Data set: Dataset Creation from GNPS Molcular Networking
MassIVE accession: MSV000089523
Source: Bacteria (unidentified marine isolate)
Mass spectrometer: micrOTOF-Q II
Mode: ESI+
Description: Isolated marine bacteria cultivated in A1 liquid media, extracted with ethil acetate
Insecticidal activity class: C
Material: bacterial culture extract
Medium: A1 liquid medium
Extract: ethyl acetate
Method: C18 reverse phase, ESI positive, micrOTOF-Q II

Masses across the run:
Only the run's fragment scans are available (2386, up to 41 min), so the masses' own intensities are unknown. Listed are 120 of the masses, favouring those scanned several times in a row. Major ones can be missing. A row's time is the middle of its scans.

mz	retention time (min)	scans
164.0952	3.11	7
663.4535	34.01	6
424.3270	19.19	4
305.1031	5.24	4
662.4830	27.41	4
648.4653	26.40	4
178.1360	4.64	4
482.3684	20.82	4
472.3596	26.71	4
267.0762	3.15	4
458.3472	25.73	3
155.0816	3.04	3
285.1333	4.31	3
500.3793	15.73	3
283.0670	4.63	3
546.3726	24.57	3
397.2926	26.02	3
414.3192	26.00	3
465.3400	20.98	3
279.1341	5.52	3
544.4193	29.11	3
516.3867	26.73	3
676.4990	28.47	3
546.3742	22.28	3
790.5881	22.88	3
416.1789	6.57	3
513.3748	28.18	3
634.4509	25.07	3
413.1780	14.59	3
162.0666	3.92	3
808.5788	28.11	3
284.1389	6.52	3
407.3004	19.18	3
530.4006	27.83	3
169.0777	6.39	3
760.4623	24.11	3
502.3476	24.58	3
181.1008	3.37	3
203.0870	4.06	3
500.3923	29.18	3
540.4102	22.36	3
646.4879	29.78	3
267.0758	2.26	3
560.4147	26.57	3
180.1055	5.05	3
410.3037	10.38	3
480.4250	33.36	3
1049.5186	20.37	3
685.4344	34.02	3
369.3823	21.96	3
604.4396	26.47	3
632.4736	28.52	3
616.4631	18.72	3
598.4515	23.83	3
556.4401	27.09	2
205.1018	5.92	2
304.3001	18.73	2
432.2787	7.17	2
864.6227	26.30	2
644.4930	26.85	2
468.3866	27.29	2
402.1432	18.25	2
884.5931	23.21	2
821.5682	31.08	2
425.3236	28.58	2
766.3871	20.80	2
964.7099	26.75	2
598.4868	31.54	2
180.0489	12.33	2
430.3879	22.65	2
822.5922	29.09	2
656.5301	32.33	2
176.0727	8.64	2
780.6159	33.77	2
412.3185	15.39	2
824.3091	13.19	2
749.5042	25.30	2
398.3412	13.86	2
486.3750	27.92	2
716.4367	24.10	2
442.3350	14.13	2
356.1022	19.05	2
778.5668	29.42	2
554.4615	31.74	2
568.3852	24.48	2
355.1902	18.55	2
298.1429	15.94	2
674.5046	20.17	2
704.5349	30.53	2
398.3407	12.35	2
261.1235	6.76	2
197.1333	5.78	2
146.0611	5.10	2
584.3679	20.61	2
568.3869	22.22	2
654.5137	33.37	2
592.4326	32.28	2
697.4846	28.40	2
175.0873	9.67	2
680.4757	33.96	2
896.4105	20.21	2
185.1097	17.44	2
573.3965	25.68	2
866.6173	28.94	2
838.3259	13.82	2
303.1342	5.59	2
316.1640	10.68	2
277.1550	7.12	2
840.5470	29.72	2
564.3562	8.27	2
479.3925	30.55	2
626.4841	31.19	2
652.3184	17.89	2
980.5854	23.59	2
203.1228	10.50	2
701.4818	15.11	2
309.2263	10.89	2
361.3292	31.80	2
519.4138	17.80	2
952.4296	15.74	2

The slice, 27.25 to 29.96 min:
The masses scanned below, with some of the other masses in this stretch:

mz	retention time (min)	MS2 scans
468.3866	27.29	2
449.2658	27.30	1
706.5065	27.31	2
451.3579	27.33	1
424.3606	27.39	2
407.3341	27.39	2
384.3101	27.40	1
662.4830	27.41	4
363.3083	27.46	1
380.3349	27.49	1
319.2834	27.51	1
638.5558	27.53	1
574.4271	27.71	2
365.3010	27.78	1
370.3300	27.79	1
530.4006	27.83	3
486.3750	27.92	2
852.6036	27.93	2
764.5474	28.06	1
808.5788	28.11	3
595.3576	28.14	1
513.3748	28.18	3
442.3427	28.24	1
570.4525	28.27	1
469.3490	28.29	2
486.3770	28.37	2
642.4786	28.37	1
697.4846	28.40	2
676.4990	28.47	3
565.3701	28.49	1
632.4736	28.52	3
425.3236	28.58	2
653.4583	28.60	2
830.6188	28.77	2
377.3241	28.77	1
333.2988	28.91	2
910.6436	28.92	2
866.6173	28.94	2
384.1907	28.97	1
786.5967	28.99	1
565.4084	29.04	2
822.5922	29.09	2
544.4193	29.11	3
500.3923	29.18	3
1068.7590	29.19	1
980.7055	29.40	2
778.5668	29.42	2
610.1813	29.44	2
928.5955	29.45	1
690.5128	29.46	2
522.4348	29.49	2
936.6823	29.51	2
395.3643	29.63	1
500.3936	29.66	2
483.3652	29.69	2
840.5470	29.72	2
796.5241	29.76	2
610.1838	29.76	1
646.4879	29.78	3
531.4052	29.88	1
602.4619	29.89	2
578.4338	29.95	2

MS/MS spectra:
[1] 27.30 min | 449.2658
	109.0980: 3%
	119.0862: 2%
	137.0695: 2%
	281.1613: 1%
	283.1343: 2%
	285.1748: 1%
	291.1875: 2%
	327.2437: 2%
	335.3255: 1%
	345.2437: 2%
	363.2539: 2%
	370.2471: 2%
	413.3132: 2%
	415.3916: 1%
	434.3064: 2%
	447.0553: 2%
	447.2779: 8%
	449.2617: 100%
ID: Best ion formula, uncertain: C24H42KO5+. This ion alone may not settle the call.

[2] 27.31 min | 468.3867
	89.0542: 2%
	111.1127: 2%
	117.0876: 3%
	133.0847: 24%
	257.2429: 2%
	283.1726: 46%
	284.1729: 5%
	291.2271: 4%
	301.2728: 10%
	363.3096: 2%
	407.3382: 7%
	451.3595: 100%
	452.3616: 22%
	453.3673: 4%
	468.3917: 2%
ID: [M+NH4]+ of C24H50O7; a weak lead is Hexaethylene glycol monododecyl ether, CCCCCCCCCCCCOCCOCCOCCOCCOCCOCCO or something close to it. Confidence 0.68. Class: Organooxygen compounds.
Assigned peaks:
- m/z 468.3917 precursor
- m/z 451.3595 C24H51O7+ (loss of NH3)
- m/z 407.3382 C22H47O6+ (loss of C2H7NO)
- m/z 283.1726 C12H27O7+

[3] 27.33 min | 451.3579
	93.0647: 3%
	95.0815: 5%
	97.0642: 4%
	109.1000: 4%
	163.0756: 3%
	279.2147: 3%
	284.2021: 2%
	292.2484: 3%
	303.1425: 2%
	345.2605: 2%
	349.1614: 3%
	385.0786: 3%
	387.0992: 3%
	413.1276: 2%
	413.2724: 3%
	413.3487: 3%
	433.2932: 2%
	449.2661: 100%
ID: Appears at about the same time as scan 2, and the two masses fit one molecule, C24H50O7, as [M+NH4]+ there and [M+H]+ here. The ion is then C24H51O7+.

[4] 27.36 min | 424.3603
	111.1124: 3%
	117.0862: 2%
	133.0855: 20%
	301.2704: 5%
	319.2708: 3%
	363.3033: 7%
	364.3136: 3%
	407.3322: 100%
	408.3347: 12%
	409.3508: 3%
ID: [M+NH4]+ of C22H46O6; a weak lead is Laureth-5, CCCCCCCCCCCCOCCOCCOCCOCCOCCO or something close to it. Confidence 0.66. Class: Organooxygen compounds.
Assigned peaks:
- m/z 407.3322 C22H47O6+ (loss of NH3)

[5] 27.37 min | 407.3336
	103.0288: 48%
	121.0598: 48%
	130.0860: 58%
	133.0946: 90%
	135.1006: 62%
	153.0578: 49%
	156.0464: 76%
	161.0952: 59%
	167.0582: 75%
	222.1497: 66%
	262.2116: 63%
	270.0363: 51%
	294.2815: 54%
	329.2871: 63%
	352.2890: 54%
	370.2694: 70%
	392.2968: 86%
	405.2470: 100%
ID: Comes out with scan 4, and together they fit one molecule, C22H46O6, as [M+NH4]+ there and [M+H]+ here. So this ion is probably C22H47O6+.

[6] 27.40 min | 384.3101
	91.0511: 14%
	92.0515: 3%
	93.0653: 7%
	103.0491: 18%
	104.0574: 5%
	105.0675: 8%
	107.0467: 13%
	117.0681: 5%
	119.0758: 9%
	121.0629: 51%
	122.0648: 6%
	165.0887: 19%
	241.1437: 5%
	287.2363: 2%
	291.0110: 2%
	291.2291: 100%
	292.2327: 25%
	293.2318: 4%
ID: C22H42NO4+; most likely C22H38O4 as [M+NH4]+. No structure assigned. Confidence 0.92.
Assigned peaks:
- m/z 291.2291 C19H31O2+
- m/z 241.1437 C13H21O4+
- m/z 165.0887 C10H13O2+
- m/z 121.0629 C8H9O+
- m/z 117.0681 C9H9+
- m/z 105.0675 C8H9+
Structure candidates for C22H38O4 [M+NH4]+, most likely first:
- 1-[2-[2-(2-methoxyethoxy)ethoxy]ethoxy]-4-nonylbenzene, CCCCCCCCCc1ccc(OCCOCCOCCOC)cc1: 0.46
- other: 0.54

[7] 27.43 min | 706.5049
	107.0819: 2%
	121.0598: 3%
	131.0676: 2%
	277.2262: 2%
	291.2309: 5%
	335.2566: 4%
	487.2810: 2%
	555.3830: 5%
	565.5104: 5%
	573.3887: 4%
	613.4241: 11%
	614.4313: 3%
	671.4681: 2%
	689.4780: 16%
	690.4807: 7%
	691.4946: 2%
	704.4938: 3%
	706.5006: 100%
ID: Best ion formula, uncertain: C37H72NO11+. Confidence 0.61.
Assigned peaks:
- m/z 689.4780 C37H69O11+ (loss of NH3)
- m/z 671.4681 C37H67O10+ (loss of H2O + NH3)
- m/z 613.4241 C34H61O9+
- m/z 565.5104 C36H69O4+
- m/z 335.2566 C21H35O3+
- m/z 291.2309 C19H31O2+

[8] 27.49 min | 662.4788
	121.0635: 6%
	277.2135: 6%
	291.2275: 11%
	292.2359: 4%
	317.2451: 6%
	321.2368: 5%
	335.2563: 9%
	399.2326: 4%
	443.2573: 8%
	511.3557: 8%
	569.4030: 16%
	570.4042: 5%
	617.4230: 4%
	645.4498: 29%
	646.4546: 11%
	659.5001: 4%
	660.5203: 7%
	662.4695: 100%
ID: Neutral losses: NH3 to 645.4498, C2H7N to 617.4230. Formula candidates: C37H64N3O7+, score 0.08. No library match.

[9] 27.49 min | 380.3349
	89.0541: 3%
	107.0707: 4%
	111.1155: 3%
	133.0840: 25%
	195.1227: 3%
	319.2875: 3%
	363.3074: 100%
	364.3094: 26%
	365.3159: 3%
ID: Likely 3,6,9,12-Tetraoxatetracosan-1-ol, CCCCCCCCCCCCOCCOCCOCCOCCO or a close isomer (C20H42O5, [M+NH4]+). Confidence 0.85. Class: Organooxygen compounds.
Assigned peaks:
- m/z 363.3074 C20H43O5+ (loss of NH3)

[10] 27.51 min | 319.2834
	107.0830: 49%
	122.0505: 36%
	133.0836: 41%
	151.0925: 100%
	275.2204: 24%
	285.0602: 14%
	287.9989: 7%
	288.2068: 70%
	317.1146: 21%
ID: Best ion formula, uncertain: C18H39O4+. This ion alone may not settle the call. Some main peaks are unassigned, so the spectrum may be mixed.

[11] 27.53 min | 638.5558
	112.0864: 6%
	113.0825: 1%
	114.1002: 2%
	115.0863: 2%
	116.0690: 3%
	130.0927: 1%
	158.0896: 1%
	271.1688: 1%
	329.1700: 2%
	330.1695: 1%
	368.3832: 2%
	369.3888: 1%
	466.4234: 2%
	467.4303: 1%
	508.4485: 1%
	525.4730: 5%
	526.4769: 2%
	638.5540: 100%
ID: Best ion formula, uncertain: C36H72N5O4+. Confidence 0.81. Class: Carboxylic acids and derivatives.
Assigned peaks:
- m/z 638.5540 precursor
- m/z 467.4303 C27H55N4O2+
- m/z 466.4234 C29H56NO3+
- m/z 368.3832 C24H50NO+
- m/z 329.1700 C20H25O4+
- m/z 271.1688 C18H23O2+
- m/z 116.0690 C5H10NO2+
- m/z 115.0863 C5H11N2O+
- m/z 114.1002 C5H12N3+
- m/z 113.0825 C4H9N4+
- m/z 112.0864 C5H10N3+
Structure candidates for C36H71N5O4 [M+H]+, most likely first:
- CCCCCCCCCCCCCCCCCCCCCCCC(=O)NC(CC(C)C)C(=O)NC(CCCNC(=N)N)C(=O)O (in silico): 0.10
- CCCCCCCCCCCCCCCCCCCCCCCCC(=O)NC(C(=O)NC(CCCNC(=N)N)C(=O)O)C(C)C (in silico): 0.07
- other: 0.83

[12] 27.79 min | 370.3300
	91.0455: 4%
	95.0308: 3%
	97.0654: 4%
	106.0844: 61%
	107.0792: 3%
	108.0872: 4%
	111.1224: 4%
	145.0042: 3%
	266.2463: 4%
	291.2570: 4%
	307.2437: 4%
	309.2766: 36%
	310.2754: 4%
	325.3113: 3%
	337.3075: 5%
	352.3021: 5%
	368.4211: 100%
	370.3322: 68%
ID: Best ion formula, uncertain: C22H44NO3+. A better scan would help confirm this.

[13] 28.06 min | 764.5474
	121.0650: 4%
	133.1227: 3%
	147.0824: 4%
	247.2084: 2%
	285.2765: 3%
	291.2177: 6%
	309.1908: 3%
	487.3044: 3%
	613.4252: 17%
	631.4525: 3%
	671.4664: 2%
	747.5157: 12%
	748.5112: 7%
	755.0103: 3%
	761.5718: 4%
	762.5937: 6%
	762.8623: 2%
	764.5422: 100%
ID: Neutral losses: NH3 to 747.5157. Low-mass fragments fit 133.1227 C7H17O2+. No formula scored well. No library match.

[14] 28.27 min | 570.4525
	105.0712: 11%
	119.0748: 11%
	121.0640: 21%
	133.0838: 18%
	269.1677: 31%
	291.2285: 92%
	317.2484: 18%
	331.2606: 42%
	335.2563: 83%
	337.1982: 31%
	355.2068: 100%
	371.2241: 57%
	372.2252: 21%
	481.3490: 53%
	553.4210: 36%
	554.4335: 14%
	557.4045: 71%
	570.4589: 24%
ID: Best ion formula, uncertain: C29H64NO9+. A better scan would help confirm this. Some main peaks are unassigned, so the spectrum may be mixed.

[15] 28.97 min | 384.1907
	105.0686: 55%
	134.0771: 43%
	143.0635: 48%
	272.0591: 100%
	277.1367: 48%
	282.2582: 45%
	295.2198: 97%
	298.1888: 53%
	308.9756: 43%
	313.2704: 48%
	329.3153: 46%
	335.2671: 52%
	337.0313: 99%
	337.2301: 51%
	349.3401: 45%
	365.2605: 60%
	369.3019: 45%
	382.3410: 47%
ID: Best ion formula, uncertain: C24H27NNaO2+. This ion alone may not settle the call. Some main peaks are unassigned, so the spectrum may be mixed.

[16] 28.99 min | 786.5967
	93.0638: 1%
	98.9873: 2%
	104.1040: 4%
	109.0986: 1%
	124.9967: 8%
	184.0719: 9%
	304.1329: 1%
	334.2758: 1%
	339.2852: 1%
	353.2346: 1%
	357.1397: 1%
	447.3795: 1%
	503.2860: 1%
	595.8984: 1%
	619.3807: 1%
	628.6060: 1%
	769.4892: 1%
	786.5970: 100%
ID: Level 3: PC 36:2 | C44H84NO8P | [M+H]+.
Assigned peaks:
- m/z 786.5970 precursor
- m/z 447.3795 C29H51O3+
- m/z 339.2852 C21H39O3+
- m/z 184.0719 C5H15NO4P+

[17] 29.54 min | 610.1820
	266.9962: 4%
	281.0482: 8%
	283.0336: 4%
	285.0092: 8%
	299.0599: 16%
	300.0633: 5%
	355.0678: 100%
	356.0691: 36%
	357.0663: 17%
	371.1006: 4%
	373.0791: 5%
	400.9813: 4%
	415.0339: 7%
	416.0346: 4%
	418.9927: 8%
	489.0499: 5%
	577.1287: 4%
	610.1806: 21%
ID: Reads as siloxane background ion. Confidence 0.95.

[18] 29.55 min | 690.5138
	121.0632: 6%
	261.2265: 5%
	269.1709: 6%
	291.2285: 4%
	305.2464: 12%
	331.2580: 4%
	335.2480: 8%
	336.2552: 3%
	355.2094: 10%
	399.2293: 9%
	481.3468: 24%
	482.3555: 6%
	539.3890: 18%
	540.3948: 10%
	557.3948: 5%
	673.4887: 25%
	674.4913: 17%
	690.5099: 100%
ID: Best ion formula, uncertain: C37H72NO10+. Confidence 0.51.
Assigned peaks:
- m/z 690.5099 precursor
- m/z 673.4887 C37H69O10+ (loss of NH3)
- m/z 355.2094 C19H31O6+
- m/z 336.2552 C20H34NO3+
- m/z 331.2580 C22H35O2+
- m/z 305.2464 C20H33O2+
- m/z 291.2285 C19H31O2+
- m/z 269.1709 C15H25O4+
- m/z 121.0632 C8H9O+

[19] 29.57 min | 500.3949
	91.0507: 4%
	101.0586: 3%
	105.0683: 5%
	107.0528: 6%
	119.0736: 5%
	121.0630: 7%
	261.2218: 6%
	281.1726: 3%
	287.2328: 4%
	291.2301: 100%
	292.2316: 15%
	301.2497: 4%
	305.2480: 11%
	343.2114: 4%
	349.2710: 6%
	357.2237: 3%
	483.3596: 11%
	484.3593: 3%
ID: Best ion formula, uncertain: C28H54NO6+. Some main peaks are unassigned, so the spectrum may be mixed.

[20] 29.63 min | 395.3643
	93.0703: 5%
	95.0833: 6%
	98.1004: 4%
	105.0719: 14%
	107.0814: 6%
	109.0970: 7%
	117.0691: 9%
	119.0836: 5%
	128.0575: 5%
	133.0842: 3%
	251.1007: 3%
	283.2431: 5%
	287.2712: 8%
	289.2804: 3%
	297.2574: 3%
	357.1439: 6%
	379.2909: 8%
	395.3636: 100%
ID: Low-mass fragments fit 93.0703 C7H9+. No formula scored well. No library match.

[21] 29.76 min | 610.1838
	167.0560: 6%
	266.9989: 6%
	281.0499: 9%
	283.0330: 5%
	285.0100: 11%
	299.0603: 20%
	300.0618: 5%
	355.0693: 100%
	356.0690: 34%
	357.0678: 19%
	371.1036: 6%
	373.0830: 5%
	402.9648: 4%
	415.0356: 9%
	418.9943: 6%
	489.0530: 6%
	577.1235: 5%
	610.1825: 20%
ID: Reads as siloxane background ion. Confidence 0.95.

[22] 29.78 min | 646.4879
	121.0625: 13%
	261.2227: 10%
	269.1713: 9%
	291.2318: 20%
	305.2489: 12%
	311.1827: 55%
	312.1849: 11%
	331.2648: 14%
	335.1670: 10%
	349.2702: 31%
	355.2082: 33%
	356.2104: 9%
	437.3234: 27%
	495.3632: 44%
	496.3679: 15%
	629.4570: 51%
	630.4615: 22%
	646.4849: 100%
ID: Best ion formula, uncertain: C35H68NO9+. Confidence 0.63.
Assigned peaks:
- m/z 646.4849 precursor
- m/z 629.4570 C35H65O9+ (loss of NH3)
- m/z 349.2702 C22H37O3+
- m/z 335.1670 C15H27O8+
- m/z 331.2648 C22H35O2+
- m/z 311.1827 C17H27O5+
- m/z 305.2489 C20H33O2+
- m/z 291.2318 C19H31O2+
- m/z 269.1713 C15H25O4+
- m/z 261.2227 C18H29O+
- m/z 121.0625 C8H9O+

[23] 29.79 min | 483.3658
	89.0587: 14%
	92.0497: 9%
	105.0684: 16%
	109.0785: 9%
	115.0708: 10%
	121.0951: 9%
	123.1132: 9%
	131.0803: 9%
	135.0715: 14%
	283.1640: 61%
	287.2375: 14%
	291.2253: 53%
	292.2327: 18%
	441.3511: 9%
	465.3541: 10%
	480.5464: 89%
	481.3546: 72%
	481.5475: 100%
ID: Neutral losses: H2O to 465.3541. Low-mass fragments fit 121.0951 C4H13N2O2+, 89.0587 C4H9O2+. No formula scored well. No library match.

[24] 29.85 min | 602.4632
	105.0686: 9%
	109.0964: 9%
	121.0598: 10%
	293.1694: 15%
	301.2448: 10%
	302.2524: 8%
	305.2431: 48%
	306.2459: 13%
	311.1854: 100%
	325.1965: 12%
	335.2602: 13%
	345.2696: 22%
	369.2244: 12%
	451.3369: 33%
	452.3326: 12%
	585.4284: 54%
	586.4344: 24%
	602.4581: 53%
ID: Best ion formula, uncertain: C33H64NO8+. Confidence 0.65.
Assigned peaks:
- m/z 602.4581 precursor
- m/z 585.4284 C33H61O8+ (loss of NH3)
- m/z 311.1854 C17H27O5+
- m/z 305.2431 C20H33O2+
- m/z 105.0686 C8H9+

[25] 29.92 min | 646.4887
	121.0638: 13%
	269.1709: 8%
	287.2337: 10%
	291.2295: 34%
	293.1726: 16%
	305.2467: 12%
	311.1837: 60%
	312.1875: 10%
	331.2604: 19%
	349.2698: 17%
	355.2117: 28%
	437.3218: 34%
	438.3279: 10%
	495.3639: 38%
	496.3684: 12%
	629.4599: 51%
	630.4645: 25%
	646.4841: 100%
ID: Best ion formula, uncertain: C35H68NO9+. Confidence 0.63.
Assigned peaks:
- m/z 646.4841 precursor
- m/z 629.4599 C35H65O9+ (loss of NH3)
- m/z 355.2117 C19H31O6+
- m/z 349.2698 C22H37O3+
- m/z 331.2604 C22H35O2+
- m/z 311.1837 C17H27O5+
- m/z 305.2467 C20H33O2+
- m/z 293.1726 C17H25O4+
- m/z 291.2295 C19H31O2+
- m/z 287.2337 C20H31O+
- m/z 269.1709 C15H25O4+
- m/z 121.0638 C8H9O+

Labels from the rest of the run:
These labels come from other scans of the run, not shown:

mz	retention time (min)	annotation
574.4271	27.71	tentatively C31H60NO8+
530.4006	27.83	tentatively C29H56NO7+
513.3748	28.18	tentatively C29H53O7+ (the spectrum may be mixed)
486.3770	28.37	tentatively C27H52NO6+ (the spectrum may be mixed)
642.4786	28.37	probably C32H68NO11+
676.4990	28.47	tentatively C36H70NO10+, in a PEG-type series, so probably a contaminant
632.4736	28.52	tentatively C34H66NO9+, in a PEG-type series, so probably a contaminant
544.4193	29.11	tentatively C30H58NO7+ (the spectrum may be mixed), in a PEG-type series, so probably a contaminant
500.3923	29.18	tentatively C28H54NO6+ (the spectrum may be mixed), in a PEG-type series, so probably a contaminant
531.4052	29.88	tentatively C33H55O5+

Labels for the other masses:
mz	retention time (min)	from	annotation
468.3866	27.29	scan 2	tentatively Hexaethylene glycol monododecyl ether or an isomer, C24H50O7 [M+NH4]+, usually a lab contaminant
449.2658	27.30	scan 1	tentatively C24H42KO5+
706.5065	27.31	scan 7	tentatively C37H72NO11+
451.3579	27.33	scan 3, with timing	probably [M+H]+ of the molecule that gives 468.3866 (tentatively Hexaethylene glycol monododecyl ether or an isomer), usually a lab contaminant
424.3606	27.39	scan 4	tentatively Laureth-5 or an isomer, C22H46O6 [M+NH4]+, usually a lab contaminant
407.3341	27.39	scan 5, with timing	probably [M+H]+ of the molecule that gives 424.3606 (tentatively Laureth-5 or an isomer), usually a lab contaminant
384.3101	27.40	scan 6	probably C22H38O4 [M+NH4]+
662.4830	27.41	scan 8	no label
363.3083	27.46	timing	probably [M+H]+ of the molecule that gives 380.3349 (likely 3,6,9,12-Tetraoxatetracosan-1-ol or an isomer), usually a lab contaminant
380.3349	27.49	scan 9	likely 3,6,9,12-Tetraoxatetracosan-1-ol or an isomer, C20H42O5 [M+NH4]+, usually a lab contaminant
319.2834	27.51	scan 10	tentatively C18H39O4+ (the spectrum may be mixed)
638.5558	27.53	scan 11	tentatively C36H72N5O4+
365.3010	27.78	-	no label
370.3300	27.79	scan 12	tentatively C22H44NO3+
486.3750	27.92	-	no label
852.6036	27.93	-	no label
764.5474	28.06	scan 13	no label
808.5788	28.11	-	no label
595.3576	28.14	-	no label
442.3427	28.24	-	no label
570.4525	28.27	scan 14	tentatively C29H64NO9+ (the spectrum may be mixed)
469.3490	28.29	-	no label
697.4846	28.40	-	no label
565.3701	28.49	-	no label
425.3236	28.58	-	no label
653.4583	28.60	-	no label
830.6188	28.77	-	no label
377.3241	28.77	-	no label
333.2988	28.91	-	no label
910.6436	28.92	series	likely a PEG-type polymer or detergent, one of a series 44.026 Da apart in neutral mass
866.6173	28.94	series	likely a PEG-type polymer or detergent, one of a series 44.026 Da apart in neutral mass
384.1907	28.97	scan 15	tentatively C24H27NNaO2+ (the spectrum may be mixed)
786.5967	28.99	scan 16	PC 36:2, C44H84NO8P [M+H]+
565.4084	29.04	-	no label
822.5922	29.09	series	likely a PEG-type polymer or detergent, one of a series 44.026 Da apart in neutral mass
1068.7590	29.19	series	likely a PEG-type polymer or detergent, one of a series 44.026 Da apart in neutral mass
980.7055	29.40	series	likely a PEG-type polymer or detergent, one of a series 44.026 Da apart in neutral mass
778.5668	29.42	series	likely a PEG-type polymer or detergent, one of a series 44.026 Da apart in neutral mass
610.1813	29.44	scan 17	probably a siloxane background ion
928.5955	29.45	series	likely a PEG-type polymer or detergent, one of a series 44.026 Da apart in neutral mass
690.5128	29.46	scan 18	tentatively C37H72NO10+, in a PEG-type series, so probably a contaminant
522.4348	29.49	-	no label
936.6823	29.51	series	likely a PEG-type polymer or detergent, one of a series 44.026 Da apart in neutral mass
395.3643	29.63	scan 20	no label
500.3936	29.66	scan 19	tentatively C28H54NO6+ (the spectrum may be mixed), in a PEG-type series, so probably a contaminant
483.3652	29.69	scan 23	no label
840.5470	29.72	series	likely a PEG-type polymer or detergent, one of a series 44.026 Da apart in neutral mass
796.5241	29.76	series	likely a PEG-type polymer or detergent, one of a series 44.026 Da apart in neutral mass
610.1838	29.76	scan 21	probably a siloxane background ion
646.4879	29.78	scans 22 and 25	tentatively C35H68NO9+, in a PEG-type series, so probably a contaminant
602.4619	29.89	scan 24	tentatively C33H64NO8+, in a PEG-type series, so probably a contaminant
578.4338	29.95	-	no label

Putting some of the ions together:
- At 27.29 min, 2 masses probably come from one molecule, tentatively Hexaethylene glycol monododecyl ether or an isomer (C24H50O7), usually a lab contaminant: 468.3866 [M+NH4]+ and 451.3579 [M+H]+.
- At 27.39 min, 2 masses probably come from one molecule, tentatively Laureth-5 or an isomer (C22H46O6), usually a lab contaminant: 424.3606 [M+NH4]+ and 407.3341 [M+H]+.
- At 27.49 min, 2 masses probably come from one molecule, likely 3,6,9,12-Tetraoxatetracosan-1-ol or an isomer (C20H42O5), usually a lab contaminant: 380.3349 [M+NH4]+ and 363.3083 [M+H]+.